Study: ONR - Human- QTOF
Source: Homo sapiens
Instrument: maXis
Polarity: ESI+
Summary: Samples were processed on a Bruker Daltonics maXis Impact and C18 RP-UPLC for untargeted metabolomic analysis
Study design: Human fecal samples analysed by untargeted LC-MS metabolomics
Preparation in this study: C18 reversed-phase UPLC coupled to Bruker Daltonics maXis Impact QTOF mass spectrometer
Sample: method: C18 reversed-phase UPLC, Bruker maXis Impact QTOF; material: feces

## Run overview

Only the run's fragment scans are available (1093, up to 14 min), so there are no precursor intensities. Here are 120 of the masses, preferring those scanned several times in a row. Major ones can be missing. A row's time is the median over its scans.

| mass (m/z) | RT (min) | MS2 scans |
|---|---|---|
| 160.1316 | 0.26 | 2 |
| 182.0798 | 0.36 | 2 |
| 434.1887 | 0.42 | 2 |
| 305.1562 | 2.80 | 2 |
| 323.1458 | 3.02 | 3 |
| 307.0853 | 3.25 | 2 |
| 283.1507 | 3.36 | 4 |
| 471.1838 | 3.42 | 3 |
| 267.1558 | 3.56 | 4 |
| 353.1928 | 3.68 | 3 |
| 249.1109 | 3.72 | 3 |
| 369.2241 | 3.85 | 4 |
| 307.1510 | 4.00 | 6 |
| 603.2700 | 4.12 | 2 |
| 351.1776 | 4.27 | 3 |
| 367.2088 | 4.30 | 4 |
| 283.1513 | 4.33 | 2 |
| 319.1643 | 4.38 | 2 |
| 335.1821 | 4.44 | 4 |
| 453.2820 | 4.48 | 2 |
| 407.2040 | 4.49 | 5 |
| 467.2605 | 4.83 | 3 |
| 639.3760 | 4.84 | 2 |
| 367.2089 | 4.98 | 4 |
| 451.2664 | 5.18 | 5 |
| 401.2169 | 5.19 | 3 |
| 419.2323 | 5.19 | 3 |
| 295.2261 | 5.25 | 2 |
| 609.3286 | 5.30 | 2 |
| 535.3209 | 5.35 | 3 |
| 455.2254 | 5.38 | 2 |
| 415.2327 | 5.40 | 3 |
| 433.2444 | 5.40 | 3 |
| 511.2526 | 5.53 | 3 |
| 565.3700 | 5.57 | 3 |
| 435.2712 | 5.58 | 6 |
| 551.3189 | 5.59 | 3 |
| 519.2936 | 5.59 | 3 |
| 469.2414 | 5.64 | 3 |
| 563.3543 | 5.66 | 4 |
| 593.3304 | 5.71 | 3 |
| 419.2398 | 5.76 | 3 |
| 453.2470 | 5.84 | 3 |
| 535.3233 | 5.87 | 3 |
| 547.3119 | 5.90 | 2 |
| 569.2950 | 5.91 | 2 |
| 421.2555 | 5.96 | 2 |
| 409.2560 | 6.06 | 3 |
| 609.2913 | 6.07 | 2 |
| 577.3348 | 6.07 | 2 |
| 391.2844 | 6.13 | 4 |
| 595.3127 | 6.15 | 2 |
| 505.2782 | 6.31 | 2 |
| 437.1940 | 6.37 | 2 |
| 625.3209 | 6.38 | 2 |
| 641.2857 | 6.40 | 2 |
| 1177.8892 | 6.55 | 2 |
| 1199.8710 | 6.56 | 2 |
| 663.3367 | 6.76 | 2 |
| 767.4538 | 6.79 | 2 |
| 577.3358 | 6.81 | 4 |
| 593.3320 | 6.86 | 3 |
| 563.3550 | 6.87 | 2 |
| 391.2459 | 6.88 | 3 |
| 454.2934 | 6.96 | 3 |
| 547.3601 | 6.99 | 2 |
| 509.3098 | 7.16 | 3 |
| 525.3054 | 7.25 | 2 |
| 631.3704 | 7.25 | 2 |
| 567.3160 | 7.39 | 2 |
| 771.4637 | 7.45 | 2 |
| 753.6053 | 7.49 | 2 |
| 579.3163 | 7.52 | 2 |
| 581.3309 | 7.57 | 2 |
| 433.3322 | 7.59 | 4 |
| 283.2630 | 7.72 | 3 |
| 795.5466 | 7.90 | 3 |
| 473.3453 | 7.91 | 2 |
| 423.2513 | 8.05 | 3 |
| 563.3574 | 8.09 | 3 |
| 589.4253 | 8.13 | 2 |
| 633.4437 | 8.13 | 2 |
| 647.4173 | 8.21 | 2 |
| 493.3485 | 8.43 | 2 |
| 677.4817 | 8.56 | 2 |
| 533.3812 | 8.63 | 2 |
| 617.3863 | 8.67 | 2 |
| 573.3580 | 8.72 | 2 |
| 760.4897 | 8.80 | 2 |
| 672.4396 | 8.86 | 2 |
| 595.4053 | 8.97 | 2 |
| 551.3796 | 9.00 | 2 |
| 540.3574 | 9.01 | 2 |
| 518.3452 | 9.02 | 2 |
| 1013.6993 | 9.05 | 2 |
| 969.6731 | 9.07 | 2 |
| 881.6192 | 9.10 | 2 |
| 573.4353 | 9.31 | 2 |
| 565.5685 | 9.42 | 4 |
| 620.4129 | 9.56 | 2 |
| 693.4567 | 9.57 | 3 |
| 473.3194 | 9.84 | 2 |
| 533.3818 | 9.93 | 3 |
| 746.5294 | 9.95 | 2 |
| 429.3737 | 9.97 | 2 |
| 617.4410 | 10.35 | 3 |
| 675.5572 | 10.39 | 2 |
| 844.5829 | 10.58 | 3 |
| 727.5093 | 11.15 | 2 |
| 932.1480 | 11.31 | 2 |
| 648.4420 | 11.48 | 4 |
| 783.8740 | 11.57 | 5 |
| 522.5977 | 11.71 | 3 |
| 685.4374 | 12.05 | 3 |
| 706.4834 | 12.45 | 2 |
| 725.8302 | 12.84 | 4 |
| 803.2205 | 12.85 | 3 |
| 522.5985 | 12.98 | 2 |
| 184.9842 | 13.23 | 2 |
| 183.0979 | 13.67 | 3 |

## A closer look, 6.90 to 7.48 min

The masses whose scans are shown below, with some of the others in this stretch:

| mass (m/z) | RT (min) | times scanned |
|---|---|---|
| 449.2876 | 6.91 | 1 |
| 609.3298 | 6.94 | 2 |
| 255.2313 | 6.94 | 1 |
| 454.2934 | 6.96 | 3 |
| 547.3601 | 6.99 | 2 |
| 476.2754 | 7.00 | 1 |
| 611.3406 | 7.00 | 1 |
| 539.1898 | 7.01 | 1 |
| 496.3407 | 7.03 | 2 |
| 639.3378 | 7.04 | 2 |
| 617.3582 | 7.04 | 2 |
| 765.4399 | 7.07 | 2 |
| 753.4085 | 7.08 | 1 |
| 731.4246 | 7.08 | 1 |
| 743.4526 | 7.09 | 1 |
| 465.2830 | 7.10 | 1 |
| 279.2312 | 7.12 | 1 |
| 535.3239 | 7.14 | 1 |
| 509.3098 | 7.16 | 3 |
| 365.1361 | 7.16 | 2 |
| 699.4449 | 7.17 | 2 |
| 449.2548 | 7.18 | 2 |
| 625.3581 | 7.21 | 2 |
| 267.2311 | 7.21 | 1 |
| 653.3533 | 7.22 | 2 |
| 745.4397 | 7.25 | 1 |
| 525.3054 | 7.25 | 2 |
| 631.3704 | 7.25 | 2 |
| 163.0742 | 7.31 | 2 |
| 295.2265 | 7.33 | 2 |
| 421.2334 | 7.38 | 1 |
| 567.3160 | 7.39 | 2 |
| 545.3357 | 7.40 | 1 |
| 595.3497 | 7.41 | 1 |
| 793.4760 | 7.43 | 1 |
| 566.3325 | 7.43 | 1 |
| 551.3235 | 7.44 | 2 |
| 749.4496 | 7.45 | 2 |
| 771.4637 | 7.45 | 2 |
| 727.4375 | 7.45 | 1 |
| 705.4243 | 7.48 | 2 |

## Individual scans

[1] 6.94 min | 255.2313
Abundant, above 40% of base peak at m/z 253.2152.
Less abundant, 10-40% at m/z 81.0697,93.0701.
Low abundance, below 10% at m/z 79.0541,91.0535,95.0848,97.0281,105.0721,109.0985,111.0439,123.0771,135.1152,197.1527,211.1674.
Composition C16H31O2+; not identified further.

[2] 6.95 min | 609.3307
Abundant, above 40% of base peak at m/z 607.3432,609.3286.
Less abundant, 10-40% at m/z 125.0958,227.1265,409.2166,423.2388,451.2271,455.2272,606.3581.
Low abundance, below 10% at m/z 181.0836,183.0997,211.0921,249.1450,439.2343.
No confident match or formula.

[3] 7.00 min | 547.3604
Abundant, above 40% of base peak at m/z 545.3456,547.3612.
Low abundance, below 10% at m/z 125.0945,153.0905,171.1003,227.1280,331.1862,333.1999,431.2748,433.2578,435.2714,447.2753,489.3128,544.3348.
Tentative composition C30H52NaO7+. A better scan would help confirm this.

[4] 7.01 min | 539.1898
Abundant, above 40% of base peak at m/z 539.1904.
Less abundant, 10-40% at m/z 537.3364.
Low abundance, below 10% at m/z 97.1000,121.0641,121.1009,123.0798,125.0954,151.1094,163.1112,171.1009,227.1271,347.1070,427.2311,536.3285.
Fragments with one fitting formula: 121.1009 C9H13+, 97.1000 C7H13+.

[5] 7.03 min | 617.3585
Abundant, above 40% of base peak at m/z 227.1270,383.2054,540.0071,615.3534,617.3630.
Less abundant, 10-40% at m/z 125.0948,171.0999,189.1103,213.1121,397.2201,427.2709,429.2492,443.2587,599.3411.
Precursor loses H2O to 599.3411.

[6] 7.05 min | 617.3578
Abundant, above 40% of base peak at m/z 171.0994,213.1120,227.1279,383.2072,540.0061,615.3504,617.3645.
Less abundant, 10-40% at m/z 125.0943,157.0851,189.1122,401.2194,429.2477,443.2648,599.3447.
Precursor loses H2O to 599.3447.

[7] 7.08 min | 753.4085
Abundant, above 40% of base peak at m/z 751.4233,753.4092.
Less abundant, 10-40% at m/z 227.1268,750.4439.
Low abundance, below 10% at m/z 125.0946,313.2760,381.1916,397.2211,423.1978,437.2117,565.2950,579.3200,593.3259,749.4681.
No annotation.

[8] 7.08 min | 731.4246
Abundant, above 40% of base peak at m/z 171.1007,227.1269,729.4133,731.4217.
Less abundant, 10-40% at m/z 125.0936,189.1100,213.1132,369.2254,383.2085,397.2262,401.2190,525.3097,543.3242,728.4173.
No confident match or formula.

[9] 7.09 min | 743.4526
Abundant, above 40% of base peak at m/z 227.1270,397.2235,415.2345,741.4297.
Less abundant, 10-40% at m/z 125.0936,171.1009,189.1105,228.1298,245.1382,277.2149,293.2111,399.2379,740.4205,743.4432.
Unassigned.

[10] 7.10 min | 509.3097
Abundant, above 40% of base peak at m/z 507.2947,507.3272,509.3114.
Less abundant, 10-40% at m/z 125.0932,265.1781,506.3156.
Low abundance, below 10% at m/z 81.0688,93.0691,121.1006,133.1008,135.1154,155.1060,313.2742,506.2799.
Fragments with one fitting formula: 133.1008 C10H13+, 121.1006 C9H13+.

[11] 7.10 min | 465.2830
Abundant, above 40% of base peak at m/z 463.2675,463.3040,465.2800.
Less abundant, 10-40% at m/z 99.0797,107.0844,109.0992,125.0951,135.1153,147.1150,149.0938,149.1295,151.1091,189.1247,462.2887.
Tentative composition C26H41O7+. A better scan would help confirm this.
Annotated peaks: 99.0797: C6H11O+; 107.0844: C8H11+; 109.0992: C8H13+; 125.0951: C8H13O+; 135.1153: C10H15+; 147.1150: C11H15+; 149.0938: C10H13O+; 151.1091: C10H15O+; 189.1247: C13H17O+; 465.2800: C26H41O7+ precursor

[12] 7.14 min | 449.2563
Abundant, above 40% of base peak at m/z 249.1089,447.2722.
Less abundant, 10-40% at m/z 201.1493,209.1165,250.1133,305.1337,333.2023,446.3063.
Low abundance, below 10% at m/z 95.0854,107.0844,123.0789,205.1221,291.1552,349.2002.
Fragments with one fitting formula: 95.0854 C7H11+.

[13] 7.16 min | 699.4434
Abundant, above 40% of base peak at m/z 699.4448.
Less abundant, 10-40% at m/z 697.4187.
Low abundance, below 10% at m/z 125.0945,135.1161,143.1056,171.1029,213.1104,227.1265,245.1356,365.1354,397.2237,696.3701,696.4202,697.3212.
Fragments with one fitting formula: 135.1161 C10H15+. Ranked ion formulas (unconfirmed): C43H57F2N4O2+ 0.16.

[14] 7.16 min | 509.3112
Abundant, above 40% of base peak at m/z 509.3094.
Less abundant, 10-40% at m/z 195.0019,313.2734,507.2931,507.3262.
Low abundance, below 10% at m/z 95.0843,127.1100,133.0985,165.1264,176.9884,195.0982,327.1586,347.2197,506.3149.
Not annotated.

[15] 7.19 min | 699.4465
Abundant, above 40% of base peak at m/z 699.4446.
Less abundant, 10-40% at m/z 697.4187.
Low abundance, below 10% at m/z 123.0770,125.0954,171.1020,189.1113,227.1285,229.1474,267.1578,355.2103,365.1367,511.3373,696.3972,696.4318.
Ranked ion formulas (unconfirmed): C43H57F2N4O2+ 0.14.

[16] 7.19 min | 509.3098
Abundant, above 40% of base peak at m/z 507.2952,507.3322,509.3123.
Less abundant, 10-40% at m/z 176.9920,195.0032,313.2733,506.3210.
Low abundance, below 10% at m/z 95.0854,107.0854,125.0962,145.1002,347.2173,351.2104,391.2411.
Fragments with one fitting formula: 145.1002 C11H13+, 107.0854 C8H11+, 95.0854 C7H11+.

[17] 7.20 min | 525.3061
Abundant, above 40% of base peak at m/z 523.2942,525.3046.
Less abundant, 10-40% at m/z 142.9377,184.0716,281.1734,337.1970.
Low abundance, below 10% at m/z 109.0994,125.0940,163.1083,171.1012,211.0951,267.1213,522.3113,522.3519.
Unassigned.

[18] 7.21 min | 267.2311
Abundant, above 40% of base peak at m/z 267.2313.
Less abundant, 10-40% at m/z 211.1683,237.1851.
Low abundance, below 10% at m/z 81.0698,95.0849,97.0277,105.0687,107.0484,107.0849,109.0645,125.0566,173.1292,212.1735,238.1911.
C17H31O2+; most likely C17H30O2 as [M+H]+. No structure assigned.
Annotated peaks: 81.0698: C6H9+; 95.0849: C7H11+; 97.0277: C5H5O2+; 105.0687: C8H9+; 107.0484: C7H7O+; 107.0849: C8H11+; 109.0645: C7H9O+; 211.1683: C13H23O2+; 237.1851: C15H25O2+; 267.2313: C17H31O2+ precursor

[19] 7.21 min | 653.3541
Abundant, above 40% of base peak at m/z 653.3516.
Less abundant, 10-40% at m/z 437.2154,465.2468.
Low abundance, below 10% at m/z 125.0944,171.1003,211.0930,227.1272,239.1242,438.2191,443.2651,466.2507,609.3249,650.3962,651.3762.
Tentative composition C32H54NaO12+.
Annotated peaks: 125.0944: C8H13O+; 171.1003: C9H15O3+; 227.1272: C12H19O4+; 443.2651: C23H39O8+; 653.3516: C32H54NaO12+ precursor

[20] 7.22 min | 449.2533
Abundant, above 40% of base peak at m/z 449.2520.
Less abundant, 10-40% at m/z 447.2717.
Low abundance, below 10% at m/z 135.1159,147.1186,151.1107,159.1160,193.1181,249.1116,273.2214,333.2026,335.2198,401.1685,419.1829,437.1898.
Precursor loses C6H8O6 to 273.2214. Fragments with one fitting formula: 159.1160 C12H15+.

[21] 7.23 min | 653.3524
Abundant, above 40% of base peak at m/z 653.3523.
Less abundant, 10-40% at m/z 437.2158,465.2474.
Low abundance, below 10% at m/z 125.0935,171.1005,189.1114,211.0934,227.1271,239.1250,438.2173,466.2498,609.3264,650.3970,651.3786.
Tentative composition C32H54NaO12+.
Annotated peaks: 171.1005: C9H15O3+; 189.1114: C9H17O4+; 227.1271: C12H19O4+; 437.2158: C23H33O8+; 465.2474: C25H37O8+; 653.3523: C32H54NaO12+ precursor

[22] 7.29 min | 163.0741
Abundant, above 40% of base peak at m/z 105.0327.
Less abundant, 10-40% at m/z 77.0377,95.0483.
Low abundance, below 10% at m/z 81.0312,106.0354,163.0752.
Tentative composition C10H11O2+. A better scan would help confirm this.
Ranked candidates: Benzoylacetone, CC(=O)CC(=O)c1ccccc1 as [M+H]+, p=0.25; 2-hydroxypropyl benzoate, CC(O)COC(=O)c1ccccc1 as [M+H-H2O]+, p=0.04; Allyl benzoate, C=CCOC(=O)c1ccccc1 as [M+H]+, p=0.03; none of these, p=0.68
Annotated peaks: 77.0377: C6H5+; 95.0483: C6H7O+; 105.0327: C7H5O+; 163.0752: C10H11O2+ precursor

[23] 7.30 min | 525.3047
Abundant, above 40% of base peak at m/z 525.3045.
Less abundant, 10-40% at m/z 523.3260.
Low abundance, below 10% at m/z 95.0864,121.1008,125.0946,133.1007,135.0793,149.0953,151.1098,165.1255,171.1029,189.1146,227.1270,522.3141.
Fragments with one fitting formula: 133.1007 C10H13+, 121.1008 C9H13+, 95.0864 C7H11+.

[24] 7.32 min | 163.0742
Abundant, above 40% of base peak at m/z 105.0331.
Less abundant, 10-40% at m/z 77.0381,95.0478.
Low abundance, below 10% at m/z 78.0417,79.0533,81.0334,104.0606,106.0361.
Tentative composition C10H11O2+. A better scan would help confirm this.
Ranked candidates: Benzoylacetone, CC(=O)CC(=O)c1ccccc1 as [M+H]+, p=0.22; 2-hydroxypropyl benzoate, CC(O)COC(=O)c1ccccc1 as [M+H-H2O]+, p=0.03; none of these, p=0.75
Annotated peaks: 77.0381: C6H5+; 95.0478: C6H7O+; 105.0331: C7H5O+

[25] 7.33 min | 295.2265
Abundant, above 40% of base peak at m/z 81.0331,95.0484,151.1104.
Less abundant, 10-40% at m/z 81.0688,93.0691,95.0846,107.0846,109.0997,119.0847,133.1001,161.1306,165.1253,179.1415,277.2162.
A weak lead: FA 18:3;O, C18H30O3, [M+H]+.
Annotated peaks: 81.0331: C5H5O+; 81.0688: C6H9+; 93.0691: C7H9+; 95.0484: C6H7O+; 95.0846: C7H11+; 107.0846: C8H11+; 109.0997: C8H13+; 119.0847: C9H11+; 133.1001: C10H13+; 151.1104: C10H15O+; 161.1306: C12H17+; 165.1253: C11H17O+; 179.1415: C12H19O+; 277.2162: C18H29O2+

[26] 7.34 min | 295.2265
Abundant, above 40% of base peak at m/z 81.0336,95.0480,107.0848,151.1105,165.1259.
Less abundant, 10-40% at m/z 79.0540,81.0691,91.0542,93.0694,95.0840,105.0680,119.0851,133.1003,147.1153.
A weak lead: FA 18:3;O, C18H30O3, [M+H]+.
Annotated peaks: 79.0540: C6H7+; 81.0336: C5H5O+; 81.0691: C6H9+; 91.0542: C7H7+; 93.0694: C7H9+; 95.0480: C6H7O+; 95.0840: C7H11+; 105.0680: C8H9+; 107.0848: C8H11+; 119.0851: C9H11+; 133.1003: C10H13+; 147.1153: C11H15+; 151.1105: C10H15O+; 165.1259: C11H17O+

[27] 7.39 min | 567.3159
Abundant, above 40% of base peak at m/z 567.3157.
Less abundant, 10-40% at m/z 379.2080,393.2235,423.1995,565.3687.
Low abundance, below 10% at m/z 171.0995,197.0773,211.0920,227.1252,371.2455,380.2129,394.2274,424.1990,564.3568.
Tentative composition C28H48NaO10+.
Annotated peaks: 211.0920: C9H16NaO4+; 423.1995: C20H32NaO8+; 567.3157: C28H48NaO10+ precursor

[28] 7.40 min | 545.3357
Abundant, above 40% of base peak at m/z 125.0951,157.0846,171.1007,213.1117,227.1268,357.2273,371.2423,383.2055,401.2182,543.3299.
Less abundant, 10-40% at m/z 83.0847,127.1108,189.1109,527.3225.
Precursor loses H2O to 527.3225. Fragments with one fitting formula: 83.0847 C6H11+. Ranked ion formulas (unconfirmed): C28H49O10+ 0.35; C34H45N2O4+ 0.15; C27H50N2O7P+ 0.13.

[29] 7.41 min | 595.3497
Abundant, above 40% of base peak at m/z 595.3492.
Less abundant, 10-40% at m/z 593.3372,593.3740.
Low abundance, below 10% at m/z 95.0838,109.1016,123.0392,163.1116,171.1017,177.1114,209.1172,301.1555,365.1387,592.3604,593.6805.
Fragments with one fitting formula: 109.1016 C8H13+.

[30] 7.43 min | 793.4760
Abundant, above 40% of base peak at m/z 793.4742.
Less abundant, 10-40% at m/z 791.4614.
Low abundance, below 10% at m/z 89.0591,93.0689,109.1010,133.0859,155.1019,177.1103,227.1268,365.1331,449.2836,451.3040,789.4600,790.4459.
Fragments with one fitting formula: 109.1010 C8H13+, 89.0591 C4H9O2+.

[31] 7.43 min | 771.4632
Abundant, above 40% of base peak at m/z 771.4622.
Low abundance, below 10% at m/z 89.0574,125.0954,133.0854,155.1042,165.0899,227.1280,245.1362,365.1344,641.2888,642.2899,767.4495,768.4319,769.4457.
Fragments with one fitting formula: 89.0574 C4H9O2+.

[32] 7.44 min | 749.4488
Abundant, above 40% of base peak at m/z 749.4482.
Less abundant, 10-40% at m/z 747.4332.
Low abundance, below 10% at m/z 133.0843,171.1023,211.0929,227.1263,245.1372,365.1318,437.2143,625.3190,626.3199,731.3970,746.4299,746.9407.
Tentative composition C41H65O12+. A better scan would help confirm this.

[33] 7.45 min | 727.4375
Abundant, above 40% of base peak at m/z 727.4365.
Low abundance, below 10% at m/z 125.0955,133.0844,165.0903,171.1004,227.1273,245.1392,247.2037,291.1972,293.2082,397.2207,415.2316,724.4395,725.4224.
Not annotated.

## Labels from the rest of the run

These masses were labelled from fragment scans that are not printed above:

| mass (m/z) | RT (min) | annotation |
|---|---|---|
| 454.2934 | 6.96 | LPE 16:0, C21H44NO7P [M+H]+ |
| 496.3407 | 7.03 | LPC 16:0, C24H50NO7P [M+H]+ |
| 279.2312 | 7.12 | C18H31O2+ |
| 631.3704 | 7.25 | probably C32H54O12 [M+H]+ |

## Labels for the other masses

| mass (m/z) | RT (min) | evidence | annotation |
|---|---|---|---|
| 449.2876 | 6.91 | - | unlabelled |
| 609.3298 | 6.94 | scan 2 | unlabelled |
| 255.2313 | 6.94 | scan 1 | probably C16H31O2+ |
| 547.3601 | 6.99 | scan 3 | tentatively C30H52NaO7+ |
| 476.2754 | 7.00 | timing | probably [M+Na]+ of the molecule that gives 454.2934 (LPE 16:0) |
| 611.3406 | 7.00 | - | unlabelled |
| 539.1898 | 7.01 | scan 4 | unlabelled |
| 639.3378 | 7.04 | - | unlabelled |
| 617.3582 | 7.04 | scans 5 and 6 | unlabelled |
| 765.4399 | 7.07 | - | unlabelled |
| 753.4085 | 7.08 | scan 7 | unlabelled |
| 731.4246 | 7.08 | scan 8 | unlabelled |
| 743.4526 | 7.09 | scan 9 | unlabelled |
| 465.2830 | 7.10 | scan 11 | tentatively C26H41O7+ |
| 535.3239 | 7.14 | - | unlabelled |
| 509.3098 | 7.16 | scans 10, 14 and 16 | unlabelled |
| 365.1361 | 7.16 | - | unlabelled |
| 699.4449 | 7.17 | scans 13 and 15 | unlabelled |
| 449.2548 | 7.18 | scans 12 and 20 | unlabelled |
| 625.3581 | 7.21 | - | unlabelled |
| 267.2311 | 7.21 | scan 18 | probably C17H30O2 [M+H]+ |
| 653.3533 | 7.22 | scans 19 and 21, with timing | probably [M+Na]+ of the molecule that gives 631.3704 (C32H54O12) |
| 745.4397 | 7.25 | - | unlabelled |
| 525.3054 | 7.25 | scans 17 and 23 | unlabelled |
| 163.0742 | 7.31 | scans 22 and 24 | tentatively C10H11O2+ |
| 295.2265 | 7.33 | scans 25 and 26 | tentatively FA 18:3;O, C18H30O3 [M+H]+ |
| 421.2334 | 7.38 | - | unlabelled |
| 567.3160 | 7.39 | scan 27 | tentatively C28H48NaO10+ |
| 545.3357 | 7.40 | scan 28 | unlabelled |
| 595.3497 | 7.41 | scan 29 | unlabelled |
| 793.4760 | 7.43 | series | likely a PEG-type polymer or detergent, in a series with steps of C2H4O |
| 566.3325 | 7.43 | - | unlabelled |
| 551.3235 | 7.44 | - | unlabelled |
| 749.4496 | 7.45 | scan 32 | tentatively C41H65O12+, in a PEG-type series, so probably a contaminant |
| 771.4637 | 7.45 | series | likely a PEG-type polymer or detergent, in a series with steps of C2H4O |
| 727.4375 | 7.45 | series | likely a PEG-type polymer or detergent, in a series with steps of C2H4O |
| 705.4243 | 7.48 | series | likely a PEG-type polymer or detergent, in a series with steps of C2H4O |

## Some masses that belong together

- At 6.96 min, 2 masses probably come from one molecule, LPE 16:0 (C21H44NO7P): 454.2934 [M+H]+ and 476.2754 [M+Na]+.
- At 7.25 min, 2 masses probably come from one molecule, C32H54O12: 631.3704 [M+H]+ and 653.3533 [M+Na]+.